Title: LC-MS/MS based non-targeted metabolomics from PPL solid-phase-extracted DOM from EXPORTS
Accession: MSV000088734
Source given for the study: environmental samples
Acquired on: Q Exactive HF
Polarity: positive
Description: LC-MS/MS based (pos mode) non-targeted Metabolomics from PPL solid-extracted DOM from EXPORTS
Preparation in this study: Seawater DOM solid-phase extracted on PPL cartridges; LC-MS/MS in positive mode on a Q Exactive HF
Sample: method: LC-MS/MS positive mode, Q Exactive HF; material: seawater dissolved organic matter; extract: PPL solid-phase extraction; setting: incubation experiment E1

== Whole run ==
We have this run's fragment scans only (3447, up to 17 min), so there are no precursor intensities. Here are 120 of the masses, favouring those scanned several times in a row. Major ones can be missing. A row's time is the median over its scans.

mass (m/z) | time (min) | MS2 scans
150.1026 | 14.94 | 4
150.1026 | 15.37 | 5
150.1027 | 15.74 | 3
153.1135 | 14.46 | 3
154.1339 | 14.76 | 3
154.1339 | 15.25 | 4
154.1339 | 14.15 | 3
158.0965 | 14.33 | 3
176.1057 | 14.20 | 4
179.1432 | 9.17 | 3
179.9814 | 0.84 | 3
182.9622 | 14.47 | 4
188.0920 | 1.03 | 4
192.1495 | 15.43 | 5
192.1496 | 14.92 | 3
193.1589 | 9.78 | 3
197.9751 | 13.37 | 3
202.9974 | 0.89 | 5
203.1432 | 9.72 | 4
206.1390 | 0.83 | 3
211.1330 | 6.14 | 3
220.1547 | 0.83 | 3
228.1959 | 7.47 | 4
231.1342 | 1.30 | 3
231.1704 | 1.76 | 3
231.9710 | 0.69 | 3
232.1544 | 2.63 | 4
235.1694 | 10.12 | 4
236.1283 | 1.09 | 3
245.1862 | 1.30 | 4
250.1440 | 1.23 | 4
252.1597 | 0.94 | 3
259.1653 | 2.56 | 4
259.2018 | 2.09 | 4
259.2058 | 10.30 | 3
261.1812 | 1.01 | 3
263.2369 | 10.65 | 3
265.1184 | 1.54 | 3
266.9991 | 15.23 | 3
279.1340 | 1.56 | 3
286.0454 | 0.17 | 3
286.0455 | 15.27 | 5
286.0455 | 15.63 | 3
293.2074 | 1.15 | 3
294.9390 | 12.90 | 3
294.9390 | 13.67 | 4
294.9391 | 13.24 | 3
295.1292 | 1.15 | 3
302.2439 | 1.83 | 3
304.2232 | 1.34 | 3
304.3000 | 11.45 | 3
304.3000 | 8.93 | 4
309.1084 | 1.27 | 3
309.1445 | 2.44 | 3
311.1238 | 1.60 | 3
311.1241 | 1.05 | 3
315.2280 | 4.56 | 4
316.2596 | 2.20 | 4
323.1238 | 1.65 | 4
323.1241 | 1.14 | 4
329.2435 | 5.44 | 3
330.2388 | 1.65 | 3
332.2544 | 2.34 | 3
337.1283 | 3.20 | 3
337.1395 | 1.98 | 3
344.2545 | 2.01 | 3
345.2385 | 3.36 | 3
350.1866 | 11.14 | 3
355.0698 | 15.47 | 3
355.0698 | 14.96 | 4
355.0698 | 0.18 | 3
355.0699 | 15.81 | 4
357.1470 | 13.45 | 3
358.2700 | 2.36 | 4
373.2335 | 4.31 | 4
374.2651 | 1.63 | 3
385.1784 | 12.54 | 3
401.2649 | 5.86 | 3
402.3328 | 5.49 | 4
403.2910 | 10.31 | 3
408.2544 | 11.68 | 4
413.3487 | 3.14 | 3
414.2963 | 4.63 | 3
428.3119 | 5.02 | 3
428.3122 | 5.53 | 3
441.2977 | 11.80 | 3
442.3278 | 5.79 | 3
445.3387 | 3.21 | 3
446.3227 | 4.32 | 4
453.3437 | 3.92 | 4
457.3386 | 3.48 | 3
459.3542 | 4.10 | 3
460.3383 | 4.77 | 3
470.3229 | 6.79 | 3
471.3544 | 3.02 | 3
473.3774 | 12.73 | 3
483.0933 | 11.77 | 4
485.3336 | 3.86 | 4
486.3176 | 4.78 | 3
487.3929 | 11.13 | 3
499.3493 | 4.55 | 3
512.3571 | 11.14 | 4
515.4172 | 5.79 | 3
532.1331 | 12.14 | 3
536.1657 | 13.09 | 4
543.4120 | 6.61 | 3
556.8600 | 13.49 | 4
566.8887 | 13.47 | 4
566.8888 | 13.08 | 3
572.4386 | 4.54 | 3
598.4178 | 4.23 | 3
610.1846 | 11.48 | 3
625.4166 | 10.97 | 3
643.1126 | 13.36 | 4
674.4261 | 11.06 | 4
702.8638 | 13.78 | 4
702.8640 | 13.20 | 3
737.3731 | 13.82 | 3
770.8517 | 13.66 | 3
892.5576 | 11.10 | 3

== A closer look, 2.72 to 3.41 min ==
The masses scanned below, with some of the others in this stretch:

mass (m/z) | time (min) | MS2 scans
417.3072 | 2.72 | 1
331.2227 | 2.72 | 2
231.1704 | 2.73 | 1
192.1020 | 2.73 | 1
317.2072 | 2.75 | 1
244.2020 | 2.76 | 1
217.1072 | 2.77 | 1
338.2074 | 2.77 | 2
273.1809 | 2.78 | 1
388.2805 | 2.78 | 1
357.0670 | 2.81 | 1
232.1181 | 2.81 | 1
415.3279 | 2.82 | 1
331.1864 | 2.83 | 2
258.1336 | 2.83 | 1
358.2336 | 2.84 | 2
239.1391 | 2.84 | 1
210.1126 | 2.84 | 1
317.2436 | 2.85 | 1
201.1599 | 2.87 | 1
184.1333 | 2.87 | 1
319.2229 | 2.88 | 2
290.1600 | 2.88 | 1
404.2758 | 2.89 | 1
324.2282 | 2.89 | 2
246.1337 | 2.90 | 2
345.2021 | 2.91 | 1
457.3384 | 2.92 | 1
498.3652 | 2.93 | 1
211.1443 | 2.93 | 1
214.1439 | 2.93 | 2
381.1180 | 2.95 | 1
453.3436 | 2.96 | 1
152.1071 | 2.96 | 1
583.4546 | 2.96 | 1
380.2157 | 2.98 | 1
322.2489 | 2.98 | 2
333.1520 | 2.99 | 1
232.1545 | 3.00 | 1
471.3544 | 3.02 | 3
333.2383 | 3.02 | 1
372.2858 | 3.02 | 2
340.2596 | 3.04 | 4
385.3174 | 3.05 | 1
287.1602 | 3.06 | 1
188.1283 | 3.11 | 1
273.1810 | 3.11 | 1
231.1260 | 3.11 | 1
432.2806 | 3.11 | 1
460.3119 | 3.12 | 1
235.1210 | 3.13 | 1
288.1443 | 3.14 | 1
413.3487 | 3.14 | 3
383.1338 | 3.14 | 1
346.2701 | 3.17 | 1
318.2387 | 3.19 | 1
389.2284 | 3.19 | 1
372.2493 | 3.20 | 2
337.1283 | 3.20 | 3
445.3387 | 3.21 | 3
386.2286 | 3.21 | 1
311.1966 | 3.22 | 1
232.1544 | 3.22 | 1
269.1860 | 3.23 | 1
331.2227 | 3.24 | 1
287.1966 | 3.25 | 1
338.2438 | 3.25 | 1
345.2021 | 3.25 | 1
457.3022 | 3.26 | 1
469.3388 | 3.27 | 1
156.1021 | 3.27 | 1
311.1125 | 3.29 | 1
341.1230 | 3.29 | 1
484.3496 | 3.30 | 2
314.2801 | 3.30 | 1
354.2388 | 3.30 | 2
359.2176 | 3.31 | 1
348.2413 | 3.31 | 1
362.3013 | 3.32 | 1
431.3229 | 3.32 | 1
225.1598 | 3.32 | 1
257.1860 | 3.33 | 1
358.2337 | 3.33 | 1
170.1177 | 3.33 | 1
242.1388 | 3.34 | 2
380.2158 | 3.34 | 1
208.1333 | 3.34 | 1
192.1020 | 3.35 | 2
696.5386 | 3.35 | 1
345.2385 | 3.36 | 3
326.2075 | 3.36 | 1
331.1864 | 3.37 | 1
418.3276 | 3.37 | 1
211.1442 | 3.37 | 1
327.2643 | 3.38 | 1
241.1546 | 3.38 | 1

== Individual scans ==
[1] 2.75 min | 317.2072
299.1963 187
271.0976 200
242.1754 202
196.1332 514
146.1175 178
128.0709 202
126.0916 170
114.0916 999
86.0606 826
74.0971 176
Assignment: Ion formula probably C15H29N2O5+. Estimated probability 0.79.
Possible structures for C15H28N2O5 [M+H]+ (probability):
  methyl 6-[(6-methoxy-6-oxohexyl)carbamoylamino]hexanoate, COC(=O)CCCCCNC(=O)NCCCCCC(=O)OC, p=0.14
  not listed, p=0.86
Peak formulas, by exact mass:
  74.0971: C4H12N+
  86.0606: C4H8NO+
  114.0916: C6H12NO+
  126.0916: C7H12NO+
  128.0709: C6H10NO2+
  146.1175: C7H16NO2+
  196.1332: C11H18NO2+
  242.1754: C13H24NO3+ loss of C2H5NO2

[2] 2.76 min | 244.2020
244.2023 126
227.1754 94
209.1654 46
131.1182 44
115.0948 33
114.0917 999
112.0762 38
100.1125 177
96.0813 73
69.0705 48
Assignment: The ion is C12H26N3O2+. Estimated probability 1.00.
Peak formulas, by exact mass:
  69.0705: C5H9+
  96.0813: C6H10N+
  100.1125: C6H14N+
  114.0917: C6H12NO+
  131.1182: C6H15N2O+
  209.1654: C12H21N2O+ loss of H2O + NH3
  227.1754: C12H23N2O2+ loss of NH3
  244.2023: precursor

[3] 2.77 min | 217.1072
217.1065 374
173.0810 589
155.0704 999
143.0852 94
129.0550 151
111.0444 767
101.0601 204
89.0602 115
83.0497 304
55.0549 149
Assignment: Likely formula C10H16O5 ([M+H]+, ion C10H17O5+). Estimated probability 0.86.
Peak formulas, by exact mass:
  55.0549: C4H7+
  83.0497: C5H7O+
  89.0602: C4H9O2+
  101.0601: C5H9O2+
  111.0444: C6H7O2+
  129.0550: C6H9O3+ loss of C4H8O2
  155.0704: C8H11O3+ loss of C2H6O2
  173.0810: C8H13O4+ loss of C2H4O
  217.1065: precursor

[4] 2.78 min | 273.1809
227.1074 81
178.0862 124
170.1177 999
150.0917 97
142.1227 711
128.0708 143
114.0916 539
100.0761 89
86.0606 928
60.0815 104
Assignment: Likely formula C13H24N2O4 ([M+H]+, ion C13H25N2O4+). Estimated probability 0.85.
Peak formulas, by exact mass:
  60.0815: C3H10N+
  86.0606: C4H8NO+
  100.0761: C5H10NO+
  114.0916: C6H12NO+
  128.0708: C6H10NO2+
  142.1227: C8H16NO+
  150.0917: C9H12NO+
  170.1177: C9H16NO2+
  178.0862: C10H12NO2+

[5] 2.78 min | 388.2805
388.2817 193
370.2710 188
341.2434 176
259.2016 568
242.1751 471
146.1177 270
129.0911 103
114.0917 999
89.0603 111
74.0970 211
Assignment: Likely formula C19H37N3O5 ([M+H]+, ion C19H38N3O5+). Estimated probability 0.94.
Peak formulas, by exact mass:
  74.0970: C4H12N+
  114.0917: C6H12NO+
  129.0911: C7H13O2+
  146.1177: C7H16NO2+
  242.1751: C13H24NO3+
  259.2016: C13H27N2O3+
  341.2434: C18H33N2O4+ loss of CH5NO
  370.2710: C19H36N3O4+ loss of H2O
  388.2817: precursor

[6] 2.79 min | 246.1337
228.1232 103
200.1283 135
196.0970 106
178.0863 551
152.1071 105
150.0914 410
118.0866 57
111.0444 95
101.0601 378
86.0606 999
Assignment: The ion is C11H20NO5+. Estimated probability 1.00.
Peak formulas, by exact mass:
  86.0606: C4H8NO+
  101.0601: C5H9O2+
  111.0444: C6H7O2+
  118.0866: C5H12NO2+
  150.0914: C9H12NO+
  152.1071: C9H14NO+ loss of C2H6O4
  178.0863: C10H12NO2+
  196.0970: C10H14NO3+
  200.1283: C10H18NO3+ loss of CH2O2
  228.1232: C11H18NO4+ loss of H2O

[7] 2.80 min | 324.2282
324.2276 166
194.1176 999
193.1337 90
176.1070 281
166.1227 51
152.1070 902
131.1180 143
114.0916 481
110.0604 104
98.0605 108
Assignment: The ion is C17H30N3O3+. Estimated probability 1.00.
Peak formulas, by exact mass:
  98.0605: C5H8NO+
  110.0604: C6H8NO+
  114.0916: C6H12NO+
  131.1180: C6H15N2O+
  152.1070: C9H14NO+
  166.1227: C10H16NO+
  176.1070: C11H14NO+
  193.1337: C11H17N2O+
  194.1176: C11H16NO2+
  324.2276: precursor

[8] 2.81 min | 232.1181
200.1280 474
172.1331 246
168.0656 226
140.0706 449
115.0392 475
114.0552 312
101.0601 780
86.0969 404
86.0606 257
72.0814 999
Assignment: Likely formula C10H17NO5 ([M+H]+, ion C10H18NO5+). Estimated probability 0.96.
Peak formulas, by exact mass:
  72.0814: C4H10N+
  86.0606: C4H8NO+
  86.0969: C5H12N+
  101.0601: C5H9O2+
  114.0552: C5H8NO2+
  115.0392: C5H7O3+
  140.0706: C7H10NO2+ loss of C3H8O3
  168.0656: C8H10NO3+

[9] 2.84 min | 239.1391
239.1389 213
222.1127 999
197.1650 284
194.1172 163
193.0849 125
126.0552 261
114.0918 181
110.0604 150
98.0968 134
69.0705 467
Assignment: Ion formula probably C12H19N2O3+. Estimated probability 0.82.
Peak formulas, by exact mass:
  69.0705: C5H9+
  98.0968: C6H12N+
  110.0604: C6H8NO+
  114.0918: C6H12NO+
  126.0552: C6H8NO2+
  194.1172: C11H16NO2+ loss of CH3NO
  222.1127: C12H16NO3+ loss of NH3
  239.1389: precursor

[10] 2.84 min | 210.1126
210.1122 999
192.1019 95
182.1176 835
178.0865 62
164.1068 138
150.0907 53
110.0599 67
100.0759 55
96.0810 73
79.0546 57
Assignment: The ion is C11H16NO3+. Estimated probability 1.00.
Peak formulas, by exact mass:
  79.0546: C6H7+
  96.0810: C6H10N+
  100.0759: C5H10NO+
  110.0599: C6H8NO+
  164.1068: C10H14NO+ loss of CH2O2
  178.0865: C10H12NO2+ loss of CH4O
  182.1176: C10H16NO2+ loss of CO
  192.1019: C11H14NO2+ loss of H2O
  210.1122: precursor

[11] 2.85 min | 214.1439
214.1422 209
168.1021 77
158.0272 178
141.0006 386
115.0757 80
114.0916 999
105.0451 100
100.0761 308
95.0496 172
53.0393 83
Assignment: The ion is C11H20NO3+. Estimated probability 1.00.
Peak formulas, by exact mass:
  53.0393: C4H5+
  95.0496: C6H7O+
  100.0761: C5H10NO+
  114.0916: C6H12NO+
  115.0757: C6H11O2+ loss of C5H9NO
  168.1021: C9H14NO2+ loss of C2H6O
  214.1422: precursor

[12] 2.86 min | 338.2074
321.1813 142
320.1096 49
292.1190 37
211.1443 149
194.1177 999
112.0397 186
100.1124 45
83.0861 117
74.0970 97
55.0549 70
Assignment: The ion is C17H28N3O4+. Estimated probability 0.94.
Peak formulas, by exact mass:
  55.0549: C4H7+
  74.0970: C4H12N+
  83.0861: C6H11+
  100.1124: C6H14N+
  112.0397: C5H6NO2+
  194.1177: C11H16NO2+
  211.1443: C11H19N2O2+
  321.1813: C17H25N2O4+ loss of NH3

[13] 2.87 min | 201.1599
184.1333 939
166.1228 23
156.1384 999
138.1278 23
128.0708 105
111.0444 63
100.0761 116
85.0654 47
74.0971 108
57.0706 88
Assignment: The ion is C10H21N2O2+. Estimated probability 1.00.
Peak formulas, by exact mass:
  57.0706: C4H9+
  74.0971: C4H12N+
  85.0654: C5H9O+
  100.0761: C5H10NO+
  128.0708: C6H10NO2+ loss of C4H11N
  156.1384: C9H18NO+ loss of CH3NO
  184.1333: C10H18NO2+ loss of NH3

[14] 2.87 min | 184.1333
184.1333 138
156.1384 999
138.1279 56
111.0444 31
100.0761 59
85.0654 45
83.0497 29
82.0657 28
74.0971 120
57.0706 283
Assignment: The ion is C10H18NO2+. Estimated probability 1.00.
Peak formulas, by exact mass:
  57.0706: C4H9+
  74.0971: C4H12N+
  85.0654: C5H9O+ loss of C5H9NO
  100.0761: C5H10NO+ loss of C5H8O
  138.1279: C9H16N+ loss of CH2O2
  156.1384: C9H18NO+ loss of CO
  184.1333: precursor

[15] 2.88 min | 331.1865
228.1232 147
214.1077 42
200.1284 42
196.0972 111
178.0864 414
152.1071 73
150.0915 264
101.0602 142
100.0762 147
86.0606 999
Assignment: Likely formula C15H26N2O6 ([M+H]+, ion C15H27N2O6+). Estimated probability 0.99.
Possible structures for C15H26N2O6 [M+H]+ (probability):
  O=C(O)CCCNC(=O)CCCCCC(=O)NCCCC(=O)O, p=0.10
  not listed, p=0.90
Peak formulas, by exact mass:
  86.0606: C4H8NO+
  100.0762: C5H10NO+
  101.0602: C5H9O2+
  150.0915: C9H12NO+
  152.1071: C9H14NO+
  178.0864: C10H12NO2+
  196.0972: C10H14NO3+
  200.1284: C10H18NO3+
  214.1077: C10H16NO4+
  228.1232: C11H18NO4+

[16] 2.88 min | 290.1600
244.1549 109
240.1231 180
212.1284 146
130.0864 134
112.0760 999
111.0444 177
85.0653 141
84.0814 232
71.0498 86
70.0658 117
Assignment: Likely formula C13H23NO6 ([M+H]+, ion C13H24NO6+). Estimated probability 0.96.
Peak formulas, by exact mass:
  70.0658: C4H8N+
  71.0498: C4H7O+
  84.0814: C5H10N+
  85.0653: C5H9O+
  111.0444: C6H7O2+
  112.0760: C6H10NO+
  130.0864: C6H12NO2+
  212.1284: C11H18NO3+ loss of C2H6O3
  240.1231: C12H18NO4+
  244.1549: C12H22NO4+ loss of CH2O2

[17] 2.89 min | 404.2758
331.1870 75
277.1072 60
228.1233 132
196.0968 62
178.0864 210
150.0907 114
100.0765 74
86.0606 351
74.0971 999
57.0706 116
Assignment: Ion formula probably C19H38N3O6+. Another ion of the same compound would help confirm this. Estimated probability 0.90.
Peak formulas, by exact mass:
  57.0706: C4H9+
  74.0971: C4H12N+
  86.0606: C4H8NO+
  100.0765: C5H10NO+
  178.0864: C10H12NO2+
  196.0968: C10H14NO3+
  228.1233: C11H18NO4+
  331.1870: C15H27N2O6+ loss of C4H11N

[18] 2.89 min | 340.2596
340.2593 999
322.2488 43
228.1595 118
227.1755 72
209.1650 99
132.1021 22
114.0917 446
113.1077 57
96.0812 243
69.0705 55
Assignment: The ion is C18H34N3O3+. Estimated probability 0.99.
Peak formulas, by exact mass:
  69.0705: C5H9+
  96.0812: C6H10N+
  113.1077: C6H13N2+
  114.0917: C6H12NO+
  132.1021: C6H14NO2+
  209.1650: C12H21N2O+
  227.1755: C12H23N2O2+
  228.1595: C12H22NO3+
  322.2488: C18H32N3O2+ loss of H2O
  340.2593: precursor

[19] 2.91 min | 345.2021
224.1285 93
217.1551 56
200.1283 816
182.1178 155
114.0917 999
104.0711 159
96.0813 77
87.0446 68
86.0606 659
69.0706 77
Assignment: Likely formula C16H28N2O6 ([M+H]+, ion C16H29N2O6+). Estimated probability 1.00.
Possible structures for C16H28N2O6 [M+H]+ (probability):
  O=C(O)CCCCC(=O)NCCCCCC(=O)NCCCC(=O)O (in silico), p=0.17
  not listed, p=0.83
Peak formulas, by exact mass:
  69.0706: C5H9+
  86.0606: C4H8NO+
  87.0446: C4H7O2+
  96.0813: C6H10N+
  104.0711: C4H10NO2+
  114.0917: C6H12NO+
  182.1178: C10H16NO2+
  200.1283: C10H18NO3+
  217.1551: C10H21N2O3+
  224.1285: C12H18NO3+

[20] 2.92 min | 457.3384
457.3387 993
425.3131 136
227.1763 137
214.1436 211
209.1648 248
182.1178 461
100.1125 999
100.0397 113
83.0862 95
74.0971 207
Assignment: Likely formula C23H44N4O5 ([M+H]+, ion C23H45N4O5+). Estimated probability 0.95.
Possible structures for C23H44N4O5 [M+H]+ (probability):
  COC(=O)CCC(=O)NCCCCCCNC(=O)CCCCC(=O)NCCCCCCN (in silico), p=0.16
  not listed, p=0.84
Peak formulas, by exact mass:
  74.0971: C4H12N+
  83.0862: C6H11+
  100.0397: C4H6NO2+
  100.1125: C6H14N+
  182.1178: C10H16NO2+
  209.1648: C12H21N2O+
  214.1436: C11H20NO3+
  227.1763: C12H23N2O2+
  425.3131: C22H41N4O4+ loss of CH4O
  457.3387: precursor

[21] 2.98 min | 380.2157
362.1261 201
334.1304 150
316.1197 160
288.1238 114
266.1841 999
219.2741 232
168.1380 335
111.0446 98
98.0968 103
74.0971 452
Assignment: The ion is C17H31N3NaO5+. Another ion of the same compound would help confirm this. Estimated probability 0.92.
Peak formulas, by exact mass:
  74.0971: C4H12N+
  98.0968: C6H12N+
  111.0446: C6H7O2+
  168.1380: C10H18NO+
  266.1841: C12H25N3NaO2+

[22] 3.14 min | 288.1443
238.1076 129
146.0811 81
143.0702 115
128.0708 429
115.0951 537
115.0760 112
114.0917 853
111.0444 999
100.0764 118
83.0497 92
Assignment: Likely formula C13H21NO6 ([M+H]+, ion C13H22NO6+). Estimated probability 0.93.
Peak formulas, by exact mass:
  83.0497: C5H7O+
  100.0764: C5H10NO+
  111.0444: C6H7O2+
  114.0917: C6H12NO+
  115.0760: C6H11O2+
  128.0708: C6H10NO2+
  143.0702: C7H11O3+
  146.0811: C6H12NO3+
  238.1076: C12H16NO4+

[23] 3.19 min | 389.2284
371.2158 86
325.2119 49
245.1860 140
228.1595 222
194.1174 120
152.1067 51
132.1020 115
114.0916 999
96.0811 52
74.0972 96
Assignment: Likely formula C18H32N2O7 ([M+H]+, ion C18H33N2O7+). Estimated probability 0.90.
Peak formulas, by exact mass:
  74.0972: C4H12N+
  96.0811: C6H10N+
  114.0916: C6H12NO+
  132.1020: C6H14NO2+
  152.1067: C9H14NO+
  194.1174: C11H16NO2+
  228.1595: C12H22NO3+
  245.1860: C12H25N2O3+

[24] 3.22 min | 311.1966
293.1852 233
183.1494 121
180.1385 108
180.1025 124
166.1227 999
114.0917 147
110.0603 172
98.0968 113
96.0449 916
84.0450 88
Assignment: The ion is C16H27N2O4+. Estimated probability 0.91.
Peak formulas, by exact mass:
  84.0450: C4H6NO+
  96.0449: C5H6NO+
  98.0968: C6H12N+
  110.0603: C6H8NO+
  114.0917: C6H12NO+
  166.1227: C10H16NO+
  180.1025: C10H14NO2+
  180.1385: C11H18NO+
  183.1494: C10H19N2O+

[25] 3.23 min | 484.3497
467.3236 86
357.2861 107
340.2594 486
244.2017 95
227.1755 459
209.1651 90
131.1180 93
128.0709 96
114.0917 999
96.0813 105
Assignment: Likely formula C24H45N5O5 ([M+H]+, ion C24H46N5O5+). Estimated probability 0.92.
Possible structures for C24H45N5O5 [M+H]+ (probability):
  NC(=O)CCCCCNC(=O)CCCCCNC(=O)CCCCCNC(=O)CCCCC(N)=O (in silico), p=0.19
  not listed, p=0.81
Peak formulas, by exact mass:
  96.0813: C6H10N+
  114.0917: C6H12NO+
  128.0709: C6H10NO2+
  131.1180: C6H15N2O+
  209.1651: C12H21N2O+
  227.1755: C12H23N2O2+
  244.2017: C12H26N3O2+
  340.2594: C18H34N3O3+
  357.2861: C18H37N4O3+
  467.3236: C24H43N4O5+ loss of NH3

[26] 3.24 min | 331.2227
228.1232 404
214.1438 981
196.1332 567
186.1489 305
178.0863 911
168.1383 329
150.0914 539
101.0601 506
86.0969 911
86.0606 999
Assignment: Likely formula C16H30N2O5 ([M+H]+, ion C16H31N2O5+). Estimated probability 0.82.
Peak formulas, by exact mass:
  86.0606: C4H8NO+
  86.0969: C5H12N+
  101.0601: C5H9O2+
  150.0914: C9H12NO+
  168.1383: C10H18NO+
  178.0863: C10H12NO2+
  186.1489: C10H20NO2+
  196.1332: C11H18NO2+
  214.1438: C11H20NO3+
  228.1232: C11H18NO4+

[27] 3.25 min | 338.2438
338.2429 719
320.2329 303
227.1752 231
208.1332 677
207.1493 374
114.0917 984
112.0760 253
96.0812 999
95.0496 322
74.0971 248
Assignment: The ion is C18H32N3O3+. Estimated probability 1.00.
Peak formulas, by exact mass:
  74.0971: C4H12N+
  95.0496: C6H7O+
  96.0812: C6H10N+
  112.0760: C6H10NO+
  114.0917: C6H12NO+
  207.1493: C12H19N2O+
  208.1332: C12H18NO2+
  227.1752: C12H23N2O2+
  338.2429: precursor

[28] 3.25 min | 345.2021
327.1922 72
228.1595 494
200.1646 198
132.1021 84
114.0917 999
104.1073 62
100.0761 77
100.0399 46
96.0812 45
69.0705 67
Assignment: Likely formula C16H28N2O6 ([M+H]+, ion C16H29N2O6+). Estimated probability 0.97.
Possible structures for C16H28N2O6 [M+H]+ (probability):
  O=C(O)CCCCCNC(=O)CCCCCNC(=O)CCC(=O)O (in silico), p=0.14
  O=C(O)CCCCCNC(=O)CCC(=O)NCCCCCC(=O)O, p=0.13
  not listed, p=0.73
Peak formulas, by exact mass:
  69.0705: C5H9+
  96.0812: C6H10N+
  100.0399: C4H6NO2+
  100.0761: C5H10NO+
  104.1073: C5H14NO+
  114.0917: C6H12NO+
  132.1021: C6H14NO2+
  200.1646: C11H22NO2+
  228.1595: C12H22NO3+
  327.1922: C16H27N2O5+ loss of H2O

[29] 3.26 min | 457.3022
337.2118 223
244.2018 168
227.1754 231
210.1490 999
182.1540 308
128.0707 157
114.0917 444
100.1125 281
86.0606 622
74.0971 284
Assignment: Likely formula C22H40N4O6 ([M+H]+, ion C22H41N4O6+). Estimated probability 0.96.
Possible structures for C22H40N4O6 [M+H]+ (probability):
  NC(=O)CCCCC(=O)NCCCCCCNC(=O)CCCCC(=O)NCCCC(=O)O (in silico), p=0.16
  not listed, p=0.84
Peak formulas, by exact mass:
  74.0971: C4H12N+
  86.0606: C4H8NO+
  100.1125: C6H14N+
  114.0917: C6H12NO+
  128.0707: C6H10NO2+
  182.1540: C11H20NO+
  210.1490: C12H20NO2+
  227.1754: C12H23N2O2+
  244.2018: C12H26N3O2+

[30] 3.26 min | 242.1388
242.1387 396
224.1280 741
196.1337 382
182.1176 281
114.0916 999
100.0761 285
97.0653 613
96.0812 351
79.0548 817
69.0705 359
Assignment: The ion is C12H20NO4+. Estimated probability 1.00.
Peak formulas, by exact mass:
  69.0705: C5H9+
  79.0548: C6H7+
  96.0812: C6H10N+
  97.0653: C6H9O+
  100.0761: C5H10NO+
  114.0916: C6H12NO+
  182.1176: C10H16NO2+ loss of C2H4O2
  196.1337: C11H18NO2+ loss of CH2O2
  224.1280: C12H18NO3+ loss of H2O
  242.1387: precursor

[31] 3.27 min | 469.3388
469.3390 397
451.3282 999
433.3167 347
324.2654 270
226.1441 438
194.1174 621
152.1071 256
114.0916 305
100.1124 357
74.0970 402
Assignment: Likely formula C24H44N4O5 ([M+H]+, ion C24H45N4O5+). Estimated probability 0.71.
Peak formulas, by exact mass:
  74.0970: C4H12N+
  100.1124: C6H14N+
  114.0916: C6H12NO+
  152.1071: C9H14NO+
  194.1174: C11H16NO2+
  226.1441: C12H20NO3+
  324.2654: C18H34N3O2+
  451.3282: C24H43N4O4+ loss of H2O
  469.3390: precursor

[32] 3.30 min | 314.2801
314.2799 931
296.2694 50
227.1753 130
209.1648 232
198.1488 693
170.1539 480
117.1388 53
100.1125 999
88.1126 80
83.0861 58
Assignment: Likely formula C17H35N3O2 ([M+H]+, ion C17H36N3O2+). Estimated probability 0.98.
Possible structures for C17H35N3O2 [M+H]+ (probability):
  CCCCCNC(=O)CCCCC(=O)NCCCCCCN (in silico), p=0.20
  not listed, p=0.80
Peak formulas, by exact mass:
  83.0861: C6H11+
  88.1126: C5H14N+
  100.1125: C6H14N+
  117.1388: C6H17N2+
  170.1539: C10H20NO+
  198.1488: C11H20NO2+
  227.1753: C12H23N2O2+ loss of C5H13N
  314.2799: precursor

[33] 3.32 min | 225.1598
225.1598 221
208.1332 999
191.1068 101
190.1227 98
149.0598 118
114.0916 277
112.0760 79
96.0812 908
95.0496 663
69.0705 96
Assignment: The ion is C12H21N2O2+. Estimated probability 0.99.
Peak formulas, by exact mass:
  69.0705: C5H9+
  95.0496: C6H7O+
  96.0812: C6H10N+
  112.0760: C6H10NO+
  114.0916: C6H12NO+
  190.1227: C12H16NO+ loss of H2O + NH3
  208.1332: C12H18NO2+ loss of NH3
  225.1598: precursor

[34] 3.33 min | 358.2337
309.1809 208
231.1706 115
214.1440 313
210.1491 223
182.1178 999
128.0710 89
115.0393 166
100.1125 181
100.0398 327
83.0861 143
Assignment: The ion is C17H32N3O5+. Estimated probability 1.00.
Peak formulas, by exact mass:
  83.0861: C6H11+
  100.0398: C4H6NO2+
  100.1125: C6H14N+
  115.0393: C5H7O3+
  128.0710: C6H10NO2+
  182.1178: C10H16NO2+
  210.1491: C12H20NO2+
  214.1440: C11H20NO3+
  231.1706: C11H23N2O3+
  309.1809: C16H25N2O4+

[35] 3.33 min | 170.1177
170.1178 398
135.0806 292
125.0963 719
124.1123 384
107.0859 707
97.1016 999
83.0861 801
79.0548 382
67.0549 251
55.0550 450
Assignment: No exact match. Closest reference: Azelaic acid, O=C(O)CCCCCCCC(=O)O ([M+H-H2O]+ 171.1016), shifted by -0.9840 (+HN -O). That gives C9H16NO2+. The formula is firmer than the structure.
Peak formulas, by exact mass:
  55.0550: C4H7+
  67.0549: C5H7+
  79.0548: C6H7+ loss of C3H9NO2
  83.0861: C6H11+ loss of C3H5NO2
  97.1016: C7H13+ loss of C2H3NO2
  107.0859: C8H11+ loss of CH5NO2
  124.1123: C8H14N+ loss of CH2O2
  125.0963: C8H13O+ loss of CH3NO
  135.0806: C9H11O+ loss of H2O + NH3
  170.1178: precursor

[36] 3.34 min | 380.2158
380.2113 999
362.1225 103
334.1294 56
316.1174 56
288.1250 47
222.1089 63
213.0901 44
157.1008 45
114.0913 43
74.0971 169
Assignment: Small ions: 114.0913 C6H12NO+, 74.0971 C4H12N+. No confident formula. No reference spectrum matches.

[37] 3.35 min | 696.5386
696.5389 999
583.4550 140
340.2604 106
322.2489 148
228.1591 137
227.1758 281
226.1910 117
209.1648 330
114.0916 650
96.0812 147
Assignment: Likely formula C36H69N7O6 ([M+H]+, ion C36H70N7O6+). Estimated probability 0.92.
Possible structures (probability):
  NCCCCCC(=O)NCCCCCC(=O)NCCCCCC(=O)NCCCCCC(=O)NCCCCCC(=O)NCCCCCC(N)=O as [M+H]+ (in silico), p=0.19
  O=C1CCCCCNC(=O)CCCCCNC(=O)CCCCCNC(=O)CCCCCNC(=O)CCCCCNC(=O)CCCCCN1 as [M+NH4]+, p=0.03
  not listed, p=0.78
Peak formulas, by exact mass:
  96.0812: C6H10N+
  114.0916: C6H12NO+
  209.1648: C12H21N2O+
  227.1758: C12H23N2O2+
  322.2489: C18H32N3O2+
  340.2604: C18H34N3O3+
  583.4550: C30H59N6O5+
  696.5389: precursor

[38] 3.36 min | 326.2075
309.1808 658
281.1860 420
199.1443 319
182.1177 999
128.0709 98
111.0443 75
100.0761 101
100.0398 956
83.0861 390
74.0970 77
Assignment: The ion is C16H28N3O4+. Estimated probability 0.98.
Peak formulas, by exact mass:
  74.0970: C4H12N+
  83.0861: C6H11+
  100.0398: C4H6NO2+
  100.0761: C5H10NO+
  111.0443: C6H7O2+
  128.0709: C6H10NO2+
  182.1177: C10H16NO2+
  199.1443: C10H19N2O2+
  281.1860: C15H25N2O3+ loss of CH3NO
  309.1808: C16H25N2O4+ loss of NH3

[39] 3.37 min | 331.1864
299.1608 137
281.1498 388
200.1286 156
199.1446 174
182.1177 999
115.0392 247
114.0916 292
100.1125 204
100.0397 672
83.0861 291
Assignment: Likely formula C15H26N2O6 ([M+H]+, ion C15H27N2O6+). Estimated probability 0.96.
Peak formulas, by exact mass:
  83.0861: C6H11+
  100.0397: C4H6NO2+
  100.1125: C6H14N+
  114.0916: C6H12NO+
  115.0392: C5H7O3+
  182.1177: C10H16NO2+
  199.1446: C10H19N2O2+
  200.1286: C10H18NO3+
  281.1498: C14H21N2O4+
  299.1608: C14H23N2O5+ loss of CH4O

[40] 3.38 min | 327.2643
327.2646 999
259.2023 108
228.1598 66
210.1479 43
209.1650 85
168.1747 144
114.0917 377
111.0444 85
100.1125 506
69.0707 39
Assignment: Likely formula C18H34N2O3 ([M+H]+, ion C18H35N2O3+). Estimated probability 0.93.
Peak formulas, by exact mass:
  69.0707: C5H9+
  100.1125: C6H14N+
  111.0444: C6H7O2+
  114.0917: C6H12NO+
  168.1747: C11H22N+
  209.1650: C12H21N2O+
  228.1598: C12H22NO3+ loss of C6H13N
  259.2023: C13H27N2O3+ loss of C5H8
  327.2646: precursor

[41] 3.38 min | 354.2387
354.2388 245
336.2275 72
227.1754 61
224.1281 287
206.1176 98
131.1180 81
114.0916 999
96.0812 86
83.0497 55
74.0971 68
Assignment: The ion is C18H32N3O4+. Estimated probability 0.99.
Peak formulas, by exact mass:
  74.0971: C4H12N+
  83.0497: C5H7O+
  96.0812: C6H10N+
  114.0916: C6H12NO+
  131.1180: C6H15N2O+
  206.1176: C12H16NO2+
  224.1281: C12H18NO3+
  227.1754: C12H23N2O2+
  354.2388: precursor

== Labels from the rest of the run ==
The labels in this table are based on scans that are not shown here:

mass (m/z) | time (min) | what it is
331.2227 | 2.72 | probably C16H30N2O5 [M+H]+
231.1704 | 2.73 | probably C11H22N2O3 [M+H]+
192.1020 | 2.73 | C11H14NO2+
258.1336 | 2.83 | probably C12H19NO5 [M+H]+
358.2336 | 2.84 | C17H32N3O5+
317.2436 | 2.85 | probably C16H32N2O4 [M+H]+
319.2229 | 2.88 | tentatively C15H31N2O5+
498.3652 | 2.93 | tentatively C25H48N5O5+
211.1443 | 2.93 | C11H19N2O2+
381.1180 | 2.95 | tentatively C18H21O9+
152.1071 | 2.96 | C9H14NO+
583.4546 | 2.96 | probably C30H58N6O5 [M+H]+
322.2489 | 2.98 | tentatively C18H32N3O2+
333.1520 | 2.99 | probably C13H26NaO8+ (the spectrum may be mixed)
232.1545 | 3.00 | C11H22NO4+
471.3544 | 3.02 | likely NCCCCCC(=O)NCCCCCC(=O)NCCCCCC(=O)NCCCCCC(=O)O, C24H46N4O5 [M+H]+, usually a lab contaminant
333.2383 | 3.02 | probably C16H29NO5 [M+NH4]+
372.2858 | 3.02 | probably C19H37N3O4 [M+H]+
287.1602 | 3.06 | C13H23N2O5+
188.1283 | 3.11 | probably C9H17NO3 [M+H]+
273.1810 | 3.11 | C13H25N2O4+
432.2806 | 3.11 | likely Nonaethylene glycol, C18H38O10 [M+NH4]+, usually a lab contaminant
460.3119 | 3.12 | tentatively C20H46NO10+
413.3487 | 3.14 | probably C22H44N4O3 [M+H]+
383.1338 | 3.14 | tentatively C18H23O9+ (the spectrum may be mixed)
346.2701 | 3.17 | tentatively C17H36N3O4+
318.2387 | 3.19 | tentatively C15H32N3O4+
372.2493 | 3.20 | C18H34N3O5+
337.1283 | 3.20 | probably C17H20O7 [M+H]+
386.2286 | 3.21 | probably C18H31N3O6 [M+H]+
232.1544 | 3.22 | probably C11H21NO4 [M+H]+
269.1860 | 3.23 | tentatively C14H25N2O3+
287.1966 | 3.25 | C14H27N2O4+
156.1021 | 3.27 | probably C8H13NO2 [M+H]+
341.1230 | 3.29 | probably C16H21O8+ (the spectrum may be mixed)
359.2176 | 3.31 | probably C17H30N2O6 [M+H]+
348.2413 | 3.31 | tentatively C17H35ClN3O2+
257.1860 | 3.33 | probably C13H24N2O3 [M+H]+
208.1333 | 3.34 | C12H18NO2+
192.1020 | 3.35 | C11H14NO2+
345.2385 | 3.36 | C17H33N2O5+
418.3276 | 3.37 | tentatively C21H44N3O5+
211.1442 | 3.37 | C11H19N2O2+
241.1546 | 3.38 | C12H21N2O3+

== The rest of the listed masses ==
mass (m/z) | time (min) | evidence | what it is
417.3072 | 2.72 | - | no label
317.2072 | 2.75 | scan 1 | tentatively C15H29N2O5+
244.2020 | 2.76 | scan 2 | C12H26N3O2+
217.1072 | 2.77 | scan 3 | probably C10H16O5 [M+H]+
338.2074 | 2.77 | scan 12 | C17H28N3O4+
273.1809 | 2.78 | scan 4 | probably C13H24N2O4 [M+H]+
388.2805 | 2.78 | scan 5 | probably C19H37N3O5 [M+H]+
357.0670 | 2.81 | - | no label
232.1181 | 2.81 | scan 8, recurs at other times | probably C10H17NO5 [M+H]+ (perhaps background, or a peak's tail)
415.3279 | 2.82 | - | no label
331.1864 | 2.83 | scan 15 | probably C15H26N2O6 [M+H]+
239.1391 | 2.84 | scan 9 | tentatively C12H19N2O3+
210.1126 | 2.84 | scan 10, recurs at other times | C11H16NO3+ (perhaps background, or a peak's tail)
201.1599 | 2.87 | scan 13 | C10H21N2O2+
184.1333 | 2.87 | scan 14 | C10H18NO2+
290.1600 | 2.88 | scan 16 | probably C13H23NO6 [M+H]+
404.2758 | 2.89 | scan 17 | tentatively C19H38N3O6+
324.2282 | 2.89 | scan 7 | C17H30N3O3+
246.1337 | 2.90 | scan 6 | C11H20NO5+
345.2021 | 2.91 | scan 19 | probably C16H28N2O6 [M+H]+
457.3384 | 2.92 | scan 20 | probably C23H44N4O5 [M+H]+
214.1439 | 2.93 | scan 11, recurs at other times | C11H20NO3+ (perhaps background, or a peak's tail)
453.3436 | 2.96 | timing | probably [M+H-H2O]+ of the molecule that gives 471.3544 (C24H46N4O5), usually a lab contaminant
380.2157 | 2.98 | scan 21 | probably C17H31N3NaO5+
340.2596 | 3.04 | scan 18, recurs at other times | C18H34N3O3+ (perhaps background, or a peak's tail)
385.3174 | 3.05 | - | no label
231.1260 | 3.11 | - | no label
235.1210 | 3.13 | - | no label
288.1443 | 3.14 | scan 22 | probably C13H21NO6 [M+H]+
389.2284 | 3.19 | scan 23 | probably C18H32N2O7 [M+H]+
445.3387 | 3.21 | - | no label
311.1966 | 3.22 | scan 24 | C16H27N2O4+
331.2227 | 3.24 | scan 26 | probably C16H30N2O5 [M+H]+
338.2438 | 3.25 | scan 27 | C18H32N3O3+
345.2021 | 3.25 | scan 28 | probably C16H28N2O6 [M+H]+
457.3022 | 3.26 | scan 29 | probably C22H40N4O6 [M+H]+
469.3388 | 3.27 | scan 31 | probably C24H44N4O5 [M+H]+
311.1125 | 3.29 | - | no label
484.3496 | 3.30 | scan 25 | probably C24H45N5O5 [M+H]+
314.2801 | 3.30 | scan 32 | probably C17H35N3O2 [M+H]+
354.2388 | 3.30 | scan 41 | C18H32N3O4+
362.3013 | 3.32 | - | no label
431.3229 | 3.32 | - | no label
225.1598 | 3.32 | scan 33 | C12H21N2O2+
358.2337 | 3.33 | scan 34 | C17H32N3O5+
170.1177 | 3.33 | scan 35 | C9H16NO2+
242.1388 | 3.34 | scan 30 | C12H20NO4+
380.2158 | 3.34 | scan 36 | no label
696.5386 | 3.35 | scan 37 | probably C36H69N7O6 [M+H]+
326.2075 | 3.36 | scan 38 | C16H28N3O4+
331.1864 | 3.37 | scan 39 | probably C15H26N2O6 [M+H]+
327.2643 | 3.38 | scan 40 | probably C18H34N2O3 [M+H]+

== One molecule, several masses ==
- At 3.02 min, 2 masses probably come from one molecule, likely NCCCCCC(=O)NCCCCCC(=O)NCCCCCC(=O)NCCCCCC(=O)O (C24H46N4O5), usually a lab contaminant: 471.3544 [M+H]+ and 453.3436 [M+H-H2O]+.